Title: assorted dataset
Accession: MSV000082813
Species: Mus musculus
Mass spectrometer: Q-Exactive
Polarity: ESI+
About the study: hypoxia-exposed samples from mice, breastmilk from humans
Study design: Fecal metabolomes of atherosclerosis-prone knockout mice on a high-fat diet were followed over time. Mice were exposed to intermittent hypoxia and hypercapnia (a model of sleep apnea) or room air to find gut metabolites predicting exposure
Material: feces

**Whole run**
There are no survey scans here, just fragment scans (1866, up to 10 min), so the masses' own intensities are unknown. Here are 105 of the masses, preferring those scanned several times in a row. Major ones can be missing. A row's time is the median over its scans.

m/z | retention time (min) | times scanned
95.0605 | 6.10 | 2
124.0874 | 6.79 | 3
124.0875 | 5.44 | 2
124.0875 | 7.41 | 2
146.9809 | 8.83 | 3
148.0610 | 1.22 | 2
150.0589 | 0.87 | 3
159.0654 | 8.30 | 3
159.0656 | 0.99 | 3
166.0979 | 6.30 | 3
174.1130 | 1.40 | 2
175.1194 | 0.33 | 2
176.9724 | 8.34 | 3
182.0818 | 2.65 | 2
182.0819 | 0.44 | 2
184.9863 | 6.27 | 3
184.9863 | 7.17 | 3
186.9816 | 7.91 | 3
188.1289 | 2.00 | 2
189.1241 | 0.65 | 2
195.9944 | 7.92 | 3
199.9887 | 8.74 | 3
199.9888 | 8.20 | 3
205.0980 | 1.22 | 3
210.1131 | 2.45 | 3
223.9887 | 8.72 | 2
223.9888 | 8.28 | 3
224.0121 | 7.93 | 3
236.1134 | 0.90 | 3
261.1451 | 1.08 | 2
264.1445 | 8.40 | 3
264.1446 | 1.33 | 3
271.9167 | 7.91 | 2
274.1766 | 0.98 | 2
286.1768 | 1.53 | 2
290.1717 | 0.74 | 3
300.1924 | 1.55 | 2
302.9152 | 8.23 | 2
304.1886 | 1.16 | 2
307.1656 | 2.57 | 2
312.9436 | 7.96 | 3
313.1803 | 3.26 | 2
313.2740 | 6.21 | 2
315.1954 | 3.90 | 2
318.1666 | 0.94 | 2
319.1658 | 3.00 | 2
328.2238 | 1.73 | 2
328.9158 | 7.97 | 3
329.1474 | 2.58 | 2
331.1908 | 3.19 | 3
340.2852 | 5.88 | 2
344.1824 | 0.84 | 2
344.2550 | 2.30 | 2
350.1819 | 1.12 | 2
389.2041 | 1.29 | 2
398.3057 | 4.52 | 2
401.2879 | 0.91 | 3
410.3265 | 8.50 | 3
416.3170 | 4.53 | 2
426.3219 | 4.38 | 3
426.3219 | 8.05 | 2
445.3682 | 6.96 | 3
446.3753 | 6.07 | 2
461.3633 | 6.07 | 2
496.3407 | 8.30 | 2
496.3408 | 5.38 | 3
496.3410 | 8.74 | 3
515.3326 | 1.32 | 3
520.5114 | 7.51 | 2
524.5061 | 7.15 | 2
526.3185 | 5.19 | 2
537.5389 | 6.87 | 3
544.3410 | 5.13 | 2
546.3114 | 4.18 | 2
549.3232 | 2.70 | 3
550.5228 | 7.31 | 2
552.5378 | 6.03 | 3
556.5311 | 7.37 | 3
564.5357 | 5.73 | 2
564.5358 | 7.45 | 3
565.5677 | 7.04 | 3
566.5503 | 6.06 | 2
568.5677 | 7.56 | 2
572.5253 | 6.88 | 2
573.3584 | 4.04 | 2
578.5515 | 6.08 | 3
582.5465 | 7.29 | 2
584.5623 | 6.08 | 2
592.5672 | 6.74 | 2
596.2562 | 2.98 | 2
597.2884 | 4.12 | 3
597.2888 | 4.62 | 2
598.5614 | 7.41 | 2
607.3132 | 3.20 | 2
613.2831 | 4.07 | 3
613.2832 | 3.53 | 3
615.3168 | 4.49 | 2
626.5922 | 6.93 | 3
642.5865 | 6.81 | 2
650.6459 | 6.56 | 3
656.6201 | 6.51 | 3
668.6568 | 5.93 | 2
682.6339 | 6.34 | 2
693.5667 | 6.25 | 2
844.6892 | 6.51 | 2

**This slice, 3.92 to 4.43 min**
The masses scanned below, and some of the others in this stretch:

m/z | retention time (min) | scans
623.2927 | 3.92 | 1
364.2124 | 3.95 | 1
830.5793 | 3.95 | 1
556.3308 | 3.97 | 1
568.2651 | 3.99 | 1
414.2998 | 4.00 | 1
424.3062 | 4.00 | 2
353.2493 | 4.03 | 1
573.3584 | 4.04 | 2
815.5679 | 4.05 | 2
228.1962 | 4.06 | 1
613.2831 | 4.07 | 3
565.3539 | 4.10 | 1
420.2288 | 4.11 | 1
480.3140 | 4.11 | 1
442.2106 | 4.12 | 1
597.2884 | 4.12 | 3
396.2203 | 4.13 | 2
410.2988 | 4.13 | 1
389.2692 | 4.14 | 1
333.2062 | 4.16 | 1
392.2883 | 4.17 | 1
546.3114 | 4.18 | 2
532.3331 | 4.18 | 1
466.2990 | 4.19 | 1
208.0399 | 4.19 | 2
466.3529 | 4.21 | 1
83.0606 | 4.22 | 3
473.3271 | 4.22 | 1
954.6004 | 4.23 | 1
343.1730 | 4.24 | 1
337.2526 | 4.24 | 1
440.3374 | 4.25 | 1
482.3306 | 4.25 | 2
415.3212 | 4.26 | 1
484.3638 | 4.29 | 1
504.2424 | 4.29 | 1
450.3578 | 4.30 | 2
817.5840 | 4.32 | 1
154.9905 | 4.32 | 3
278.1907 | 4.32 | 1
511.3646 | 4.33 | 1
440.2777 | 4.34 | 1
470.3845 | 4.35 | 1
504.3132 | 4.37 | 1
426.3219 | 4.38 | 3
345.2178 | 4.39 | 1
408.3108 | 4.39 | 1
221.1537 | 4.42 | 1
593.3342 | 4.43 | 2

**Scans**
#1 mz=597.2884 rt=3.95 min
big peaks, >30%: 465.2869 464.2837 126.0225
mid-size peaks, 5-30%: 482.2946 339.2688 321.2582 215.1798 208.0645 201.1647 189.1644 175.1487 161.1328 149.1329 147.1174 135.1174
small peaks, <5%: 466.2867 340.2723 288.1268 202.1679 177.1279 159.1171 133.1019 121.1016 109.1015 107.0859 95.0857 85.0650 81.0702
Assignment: Peaks explained: 208.0645 C7H14NO4S+, 201.1647 C15H21+, 126.0225 C2H8NO3S+. Taurochenodeoxycholic acid 3-sulfate, CC(CCC(=O)NCCS(=O)(=O)O)C1CCC2C3C(O)CC4CC(OS(=O)(=O)O)CCC4(C)C3CCC12C or a close isomer (C26H45NO9S2, [M+NH4]+). (p = 0.91). Class: Steroids and steroid derivatives.
Ranked candidates for C26H45NO9S2 [M+NH4]+: 38% Taurochenodeoxycholic acid 3-sulfate, CC(CCC(=O)NCCS(=O)(=O)O)C1CCC2C3C(O)CC4CC(OS(=O)(=O)O)CCC4(C)C3CCC12C; 12% Taurochenodeoxycholic acid 7-sulfate, CC(CCC(=O)NCCS(=O)(=O)O)C1CCC2C3C(OS(=O)(=O)O)CC4CC(O)CCC4(C)C3CCC12C; 9% taurodeoxycholic acid 3-sulfate, CC(CCC(=O)NCCS(=O)(=O)O)C1CCC2C3CCC4CC(OS(=O)(=O)O)CCC4(C)C3CC(O)C12C; 41% something else

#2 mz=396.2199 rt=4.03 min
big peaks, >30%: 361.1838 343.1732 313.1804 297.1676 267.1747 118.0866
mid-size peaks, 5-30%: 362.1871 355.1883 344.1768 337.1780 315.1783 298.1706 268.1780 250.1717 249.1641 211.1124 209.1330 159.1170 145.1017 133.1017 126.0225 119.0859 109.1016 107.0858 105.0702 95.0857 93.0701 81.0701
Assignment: Precursor loses H2O + NH3 to 361.1838. Assigned product ions: 361.1838 C21H29O3S+, 343.1732 C21H27O2S+, 297.1676 C20H25S+, 267.1747 C19H23O+. Ion formula probably C21H34NO4S+. (p = 0.53)

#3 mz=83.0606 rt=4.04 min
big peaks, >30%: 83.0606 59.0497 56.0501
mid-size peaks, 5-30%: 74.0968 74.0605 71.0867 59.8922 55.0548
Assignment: Precursor loses HCN to 56.0501. Tentatively Fomepizole, Cc1cn[nH]c1 (C4H6N2, [M+H]+).

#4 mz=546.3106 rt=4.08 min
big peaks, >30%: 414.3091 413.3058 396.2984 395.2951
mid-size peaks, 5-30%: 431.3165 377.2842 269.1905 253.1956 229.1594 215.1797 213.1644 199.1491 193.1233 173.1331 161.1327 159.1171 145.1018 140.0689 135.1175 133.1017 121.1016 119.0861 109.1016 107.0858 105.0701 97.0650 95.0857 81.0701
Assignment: Ion formula probably C27H48NO8S+.

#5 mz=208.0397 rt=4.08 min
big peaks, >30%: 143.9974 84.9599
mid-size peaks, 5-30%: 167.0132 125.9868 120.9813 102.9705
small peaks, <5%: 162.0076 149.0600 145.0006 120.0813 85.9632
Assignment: Likely calcium adduct ion: CaC7H10N3O2+. (p = 0.80)

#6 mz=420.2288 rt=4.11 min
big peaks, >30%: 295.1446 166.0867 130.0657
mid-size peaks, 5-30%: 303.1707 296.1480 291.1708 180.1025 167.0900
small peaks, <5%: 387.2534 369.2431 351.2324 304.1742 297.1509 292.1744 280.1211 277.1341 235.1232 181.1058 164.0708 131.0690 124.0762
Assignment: Assigned product ions: 295.1446 C18H19N2O2+, 180.1025 C10H14NO2+, 166.0867 C9H12NO2+, 130.0657 C9H8N+. Ion formula probably C25H30N3O3+. (p = 0.61)

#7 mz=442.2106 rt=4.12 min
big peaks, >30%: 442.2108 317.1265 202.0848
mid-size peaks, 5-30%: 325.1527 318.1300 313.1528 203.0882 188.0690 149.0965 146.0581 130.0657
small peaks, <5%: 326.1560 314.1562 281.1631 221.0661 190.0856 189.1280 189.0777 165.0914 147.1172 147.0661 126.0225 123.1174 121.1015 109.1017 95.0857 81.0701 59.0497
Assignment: Assigned ions: 317.1265 C18H18N2NaO2+, 313.1528 C16H22N2NaO3+, 202.0848 C10H13NNaO2+. Ion C25H29N3NaO3+, likely [M+Na]+ of C25H29N3O3; structure open. (p = 0.78)

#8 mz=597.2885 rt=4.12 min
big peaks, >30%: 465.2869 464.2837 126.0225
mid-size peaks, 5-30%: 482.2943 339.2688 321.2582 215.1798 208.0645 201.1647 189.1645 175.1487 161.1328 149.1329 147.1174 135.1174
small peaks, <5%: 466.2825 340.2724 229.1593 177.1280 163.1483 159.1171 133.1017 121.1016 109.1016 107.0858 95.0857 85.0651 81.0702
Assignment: Assigned product ions: 339.2688 C24H35O+, 208.0645 C7H14NO4S+, 201.1647 C15H21+, 126.0225 C2H8NO3S+. Taurochenodeoxycholic acid 3-sulfate, CC(CCC(=O)NCCS(=O)(=O)O)C1CCC2C3C(O)CC4CC(OS(=O)(=O)O)CCC4(C)C3CCC12C or a close isomer (C26H45NO9S2, [M+NH4]+). (p = 0.91). Class: Steroids and steroid derivatives.
Ranked candidates for C26H45NO9S2 [M+NH4]+: 38% Taurochenodeoxycholic acid 3-sulfate, CC(CCC(=O)NCCS(=O)(=O)O)C1CCC2C3C(O)CC4CC(OS(=O)(=O)O)CCC4(C)C3CCC12C; 12% Taurochenodeoxycholic acid 7-sulfate, CC(CCC(=O)NCCS(=O)(=O)O)C1CCC2C3C(OS(=O)(=O)O)CC4CC(O)CCC4(C)C3CCC12C; 9% taurodeoxycholic acid 3-sulfate, CC(CCC(=O)NCCS(=O)(=O)O)C1CCC2C3CCC4CC(OS(=O)(=O)O)CCC4(C)C3CC(O)C12C; 41% something else

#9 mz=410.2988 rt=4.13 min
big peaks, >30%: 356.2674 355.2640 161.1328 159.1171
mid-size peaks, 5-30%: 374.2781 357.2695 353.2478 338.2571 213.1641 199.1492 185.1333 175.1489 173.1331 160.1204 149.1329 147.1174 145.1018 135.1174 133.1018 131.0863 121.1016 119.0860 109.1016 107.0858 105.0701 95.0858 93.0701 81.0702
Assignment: Precursor loses 2 H2O to 374.2781, 3 H2O to 356.2674. Ion formula probably C24H41O5+. The selected precursor is its M+1 isotope peak. (p = 0.85)

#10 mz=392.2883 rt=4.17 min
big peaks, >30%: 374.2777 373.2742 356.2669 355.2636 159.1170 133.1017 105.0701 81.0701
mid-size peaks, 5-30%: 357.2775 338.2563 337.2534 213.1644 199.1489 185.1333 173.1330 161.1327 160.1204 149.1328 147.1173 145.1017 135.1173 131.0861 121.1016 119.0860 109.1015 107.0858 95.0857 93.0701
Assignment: Precursor loses H2O to 374.2777, 2 H2O to 356.2669, 3 H2O to 338.2563. Ion C24H39O4+, likely [M+H]+ of C24H38O4; structure open. The selected precursor is its M+1 isotope peak. (p = 0.76)

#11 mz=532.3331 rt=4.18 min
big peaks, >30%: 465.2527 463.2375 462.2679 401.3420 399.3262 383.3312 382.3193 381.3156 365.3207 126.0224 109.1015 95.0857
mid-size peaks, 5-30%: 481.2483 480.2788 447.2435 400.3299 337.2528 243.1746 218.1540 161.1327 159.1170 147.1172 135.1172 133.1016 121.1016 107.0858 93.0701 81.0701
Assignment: Ion formula probably C27H50NO7S+. This scan alone may not settle the call. (p = 0.70)

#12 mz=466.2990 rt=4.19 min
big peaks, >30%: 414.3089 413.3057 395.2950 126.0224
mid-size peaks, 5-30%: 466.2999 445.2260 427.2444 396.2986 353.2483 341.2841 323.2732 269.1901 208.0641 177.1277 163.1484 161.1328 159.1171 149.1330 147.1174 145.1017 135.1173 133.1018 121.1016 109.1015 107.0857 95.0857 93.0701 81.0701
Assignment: The ion is C26H44NO4S+. (p = 0.99) Class: Steroids and steroid derivatives.

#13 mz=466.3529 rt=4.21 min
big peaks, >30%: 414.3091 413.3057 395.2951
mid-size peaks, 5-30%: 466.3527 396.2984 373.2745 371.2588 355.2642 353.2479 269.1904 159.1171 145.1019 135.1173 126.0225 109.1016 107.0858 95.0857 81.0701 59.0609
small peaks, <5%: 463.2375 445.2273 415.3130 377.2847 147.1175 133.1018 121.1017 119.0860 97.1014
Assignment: Assigned ions: 413.3057 C27H41O3+, 395.2951 C27H39O2+, 95.0857 C7H11+. Ion C27H48NO5+, likely [M+NH4]+ of C27H44O5; structure open. (p = 0.88). Class: Steroids and steroid derivatives.
Ranked candidates for C27H44O5 [M+NH4]+: 22% 7beta,12alpha-Dihydroxy-3-oxo-5beta-cholestan-26-oic acid, CC(CCCC(C)C1CCC2C3C(O)CC4CC(=O)CCC4(C)C3CC(O)C12C)C(=O)O; 4% CC(CCC(O)C(C)C(=O)O)C1CCC2C3C(O)C=C4CC(O)CCC4(C)C3CCC12C; 4% C=CCC1C(O)C2C(CC(O)C3(C)C(C(C)CCC(=O)O)CCC23)C2(C)CCC(O)CC12; 70% something else

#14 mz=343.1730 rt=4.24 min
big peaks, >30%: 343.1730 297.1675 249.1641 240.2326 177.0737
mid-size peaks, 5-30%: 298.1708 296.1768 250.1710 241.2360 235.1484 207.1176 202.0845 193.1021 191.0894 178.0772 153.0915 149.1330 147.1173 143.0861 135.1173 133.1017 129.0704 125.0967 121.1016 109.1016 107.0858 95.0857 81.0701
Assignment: Precursor loses CH2O2 to 297.1675. Peaks explained: 297.1675 C20H25S+, 249.1641 C19H21+, 177.0737 C11H13S+. Ion formula probably C21H27O2S+. (p = 0.58)

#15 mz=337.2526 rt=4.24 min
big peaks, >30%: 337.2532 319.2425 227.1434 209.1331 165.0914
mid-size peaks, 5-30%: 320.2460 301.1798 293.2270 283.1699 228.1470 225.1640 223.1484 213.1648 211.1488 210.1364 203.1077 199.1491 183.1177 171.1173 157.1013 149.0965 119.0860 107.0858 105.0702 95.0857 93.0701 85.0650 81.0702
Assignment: Ion formula probably C24H33O+. (p = 0.84)

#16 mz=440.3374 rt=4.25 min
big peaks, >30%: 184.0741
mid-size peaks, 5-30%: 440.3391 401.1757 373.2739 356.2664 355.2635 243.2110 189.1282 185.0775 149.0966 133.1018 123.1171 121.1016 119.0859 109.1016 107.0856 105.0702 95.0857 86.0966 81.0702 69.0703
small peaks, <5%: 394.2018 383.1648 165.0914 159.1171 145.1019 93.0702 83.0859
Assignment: By mass alone: 149.0966 C10H13O+, 109.1016 C8H13+, 95.0857 C7H11+, 86.0966 C5H12N+, 81.0702 C6H9+. No formula scored well. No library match.

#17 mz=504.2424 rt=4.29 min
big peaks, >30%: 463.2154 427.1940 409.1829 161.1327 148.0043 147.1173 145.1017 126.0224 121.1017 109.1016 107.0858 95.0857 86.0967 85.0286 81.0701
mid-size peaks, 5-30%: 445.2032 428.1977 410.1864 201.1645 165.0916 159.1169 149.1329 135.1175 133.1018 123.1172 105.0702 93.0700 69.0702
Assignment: By mass alone: 145.1017 C11H13+, 95.0857 C7H11+, 86.0967 C5H12N+, 85.0286 C4H5O2+, 81.0701 C6H9+. Often a marker: 86.0967 (leucine or isoleucine immonium); isomers are possible. No formula scored well. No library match.

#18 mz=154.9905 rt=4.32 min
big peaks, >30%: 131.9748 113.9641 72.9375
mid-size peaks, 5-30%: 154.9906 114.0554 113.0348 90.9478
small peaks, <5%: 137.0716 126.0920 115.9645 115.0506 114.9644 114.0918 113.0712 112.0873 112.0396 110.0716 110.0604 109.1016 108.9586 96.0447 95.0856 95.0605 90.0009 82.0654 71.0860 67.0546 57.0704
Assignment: Likely inorganic or metal-containing ion. (p = 0.80)

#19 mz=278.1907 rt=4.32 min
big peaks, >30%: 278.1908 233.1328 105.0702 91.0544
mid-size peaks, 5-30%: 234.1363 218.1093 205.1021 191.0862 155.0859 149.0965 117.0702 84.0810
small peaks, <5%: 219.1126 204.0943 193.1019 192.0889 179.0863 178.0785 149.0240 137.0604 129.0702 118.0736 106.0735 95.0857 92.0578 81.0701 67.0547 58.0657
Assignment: Assigned ions: 233.1328 C18H17+, 191.0862 C15H11+, 155.0859 C12H11+, 117.0702 C9H9+, 105.0702 C8H9+, 91.0544 C7H7+. The ion is C20H24N+. (p = 1.00) Class: Dibenzocycloheptenes.

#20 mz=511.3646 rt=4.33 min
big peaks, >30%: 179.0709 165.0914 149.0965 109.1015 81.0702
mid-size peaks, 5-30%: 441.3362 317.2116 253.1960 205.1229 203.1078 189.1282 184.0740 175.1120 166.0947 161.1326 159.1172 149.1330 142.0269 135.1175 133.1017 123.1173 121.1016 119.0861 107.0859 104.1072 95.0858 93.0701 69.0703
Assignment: By mass alone: 149.0965 C10H13O+, 123.1173 C9H15+, 109.1015 C8H13+, 95.0858 C7H11+, 81.0702 C6H9+. No formula scored well. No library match.

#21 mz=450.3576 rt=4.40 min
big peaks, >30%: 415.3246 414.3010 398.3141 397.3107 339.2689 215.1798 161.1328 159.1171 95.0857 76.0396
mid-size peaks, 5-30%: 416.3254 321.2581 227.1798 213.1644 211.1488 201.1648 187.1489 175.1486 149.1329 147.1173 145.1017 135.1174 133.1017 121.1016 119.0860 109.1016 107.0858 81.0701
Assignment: The ion is C27H48NO4+. This scan alone may not settle the call. (p = 0.94)

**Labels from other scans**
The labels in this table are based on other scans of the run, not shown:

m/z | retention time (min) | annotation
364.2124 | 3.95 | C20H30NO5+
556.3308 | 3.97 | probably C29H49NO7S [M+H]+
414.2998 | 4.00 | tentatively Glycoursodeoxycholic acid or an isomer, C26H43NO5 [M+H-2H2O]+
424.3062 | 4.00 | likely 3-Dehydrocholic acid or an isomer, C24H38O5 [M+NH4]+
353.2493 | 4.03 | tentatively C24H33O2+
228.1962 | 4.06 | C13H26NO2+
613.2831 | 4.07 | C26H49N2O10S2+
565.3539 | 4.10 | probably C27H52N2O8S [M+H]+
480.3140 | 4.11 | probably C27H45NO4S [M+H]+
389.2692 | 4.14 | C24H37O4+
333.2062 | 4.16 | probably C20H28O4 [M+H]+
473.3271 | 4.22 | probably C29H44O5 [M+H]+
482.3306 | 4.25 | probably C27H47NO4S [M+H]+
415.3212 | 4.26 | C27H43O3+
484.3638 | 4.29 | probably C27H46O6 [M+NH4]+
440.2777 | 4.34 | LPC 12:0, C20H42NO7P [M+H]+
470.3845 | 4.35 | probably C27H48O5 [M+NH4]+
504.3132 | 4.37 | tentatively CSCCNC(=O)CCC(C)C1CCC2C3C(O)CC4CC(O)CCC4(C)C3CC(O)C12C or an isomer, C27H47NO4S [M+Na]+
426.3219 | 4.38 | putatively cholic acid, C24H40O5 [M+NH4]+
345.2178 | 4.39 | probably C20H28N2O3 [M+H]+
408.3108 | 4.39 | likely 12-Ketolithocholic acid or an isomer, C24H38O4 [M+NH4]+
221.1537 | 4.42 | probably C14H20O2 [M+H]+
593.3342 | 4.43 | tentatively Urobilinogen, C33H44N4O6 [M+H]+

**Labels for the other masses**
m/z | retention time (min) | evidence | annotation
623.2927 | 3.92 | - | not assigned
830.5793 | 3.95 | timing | probably [2M+NH4]+ of the molecule that gives 424.3062 (likely 3-Dehydrocholic acid or an isomer)
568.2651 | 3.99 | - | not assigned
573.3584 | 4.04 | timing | probably [M+NH4]+ of the molecule that gives 556.3308 (C29H49NO7S)
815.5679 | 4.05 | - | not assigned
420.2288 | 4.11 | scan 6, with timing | probably [M+H]+ of the molecule that gives 442.2106 (C25H29N3O3)
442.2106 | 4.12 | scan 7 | probably C25H29N3O3 [M+Na]+
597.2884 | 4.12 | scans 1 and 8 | Taurochenodeoxycholic acid 3-sulfate or an isomer, C26H45NO9S2 [M+NH4]+
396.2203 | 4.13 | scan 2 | tentatively C21H34NO4S+
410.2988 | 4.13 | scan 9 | perhaps an isotope peak of C24H41O5+
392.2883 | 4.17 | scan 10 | perhaps an isotope peak of C24H39O4+
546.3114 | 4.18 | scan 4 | tentatively C27H48NO8S+
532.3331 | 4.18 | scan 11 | tentatively C27H50NO7S+
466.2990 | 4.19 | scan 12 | C26H44NO4S+
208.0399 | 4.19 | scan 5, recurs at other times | probably a calcium adduct ion (perhaps background, or a peak's tail)
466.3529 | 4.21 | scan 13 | probably C27H44O5 [M+NH4]+
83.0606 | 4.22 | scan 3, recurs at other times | tentatively Fomepizole, C4H6N2 [M+H]+ (perhaps background, or a peak's tail)
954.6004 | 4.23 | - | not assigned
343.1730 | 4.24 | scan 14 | tentatively C21H27O2S+
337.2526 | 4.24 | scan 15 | tentatively C24H33O+
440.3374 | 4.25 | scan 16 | not assigned
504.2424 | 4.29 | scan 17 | not assigned
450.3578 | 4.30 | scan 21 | probably C27H48NO4+
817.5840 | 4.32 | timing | probably [2M+H]+ of the molecule that gives 426.3219 (putatively cholic acid)
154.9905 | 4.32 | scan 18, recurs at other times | probably an inorganic or metal-containing ion (perhaps background, or a peak's tail)
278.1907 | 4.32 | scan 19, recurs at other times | C20H24N+ (perhaps background, or a peak's tail)
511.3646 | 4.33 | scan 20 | not assigned

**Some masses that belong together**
- At 3.97 min, 2 masses probably come from one molecule, C29H49NO7S: 556.3308 [M+H]+ and 573.3584 [M+NH4]+.
- At 4.00 min, 2 masses probably come from one molecule, likely 3-Dehydrocholic acid or an isomer (C24H38O5): 424.3062 [M+NH4]+ and 830.5793 [2M+NH4]+.
- At 4.12 min, 2 masses probably come from one molecule, C25H29N3O3: 442.2106 [M+Na]+ and 420.2288 [M+H]+.
- At 4.38 min, 2 masses probably come from one molecule, putatively cholic acid (C24H40O5): 426.3219 [M+NH4]+ and 817.5840 [2M+H]+.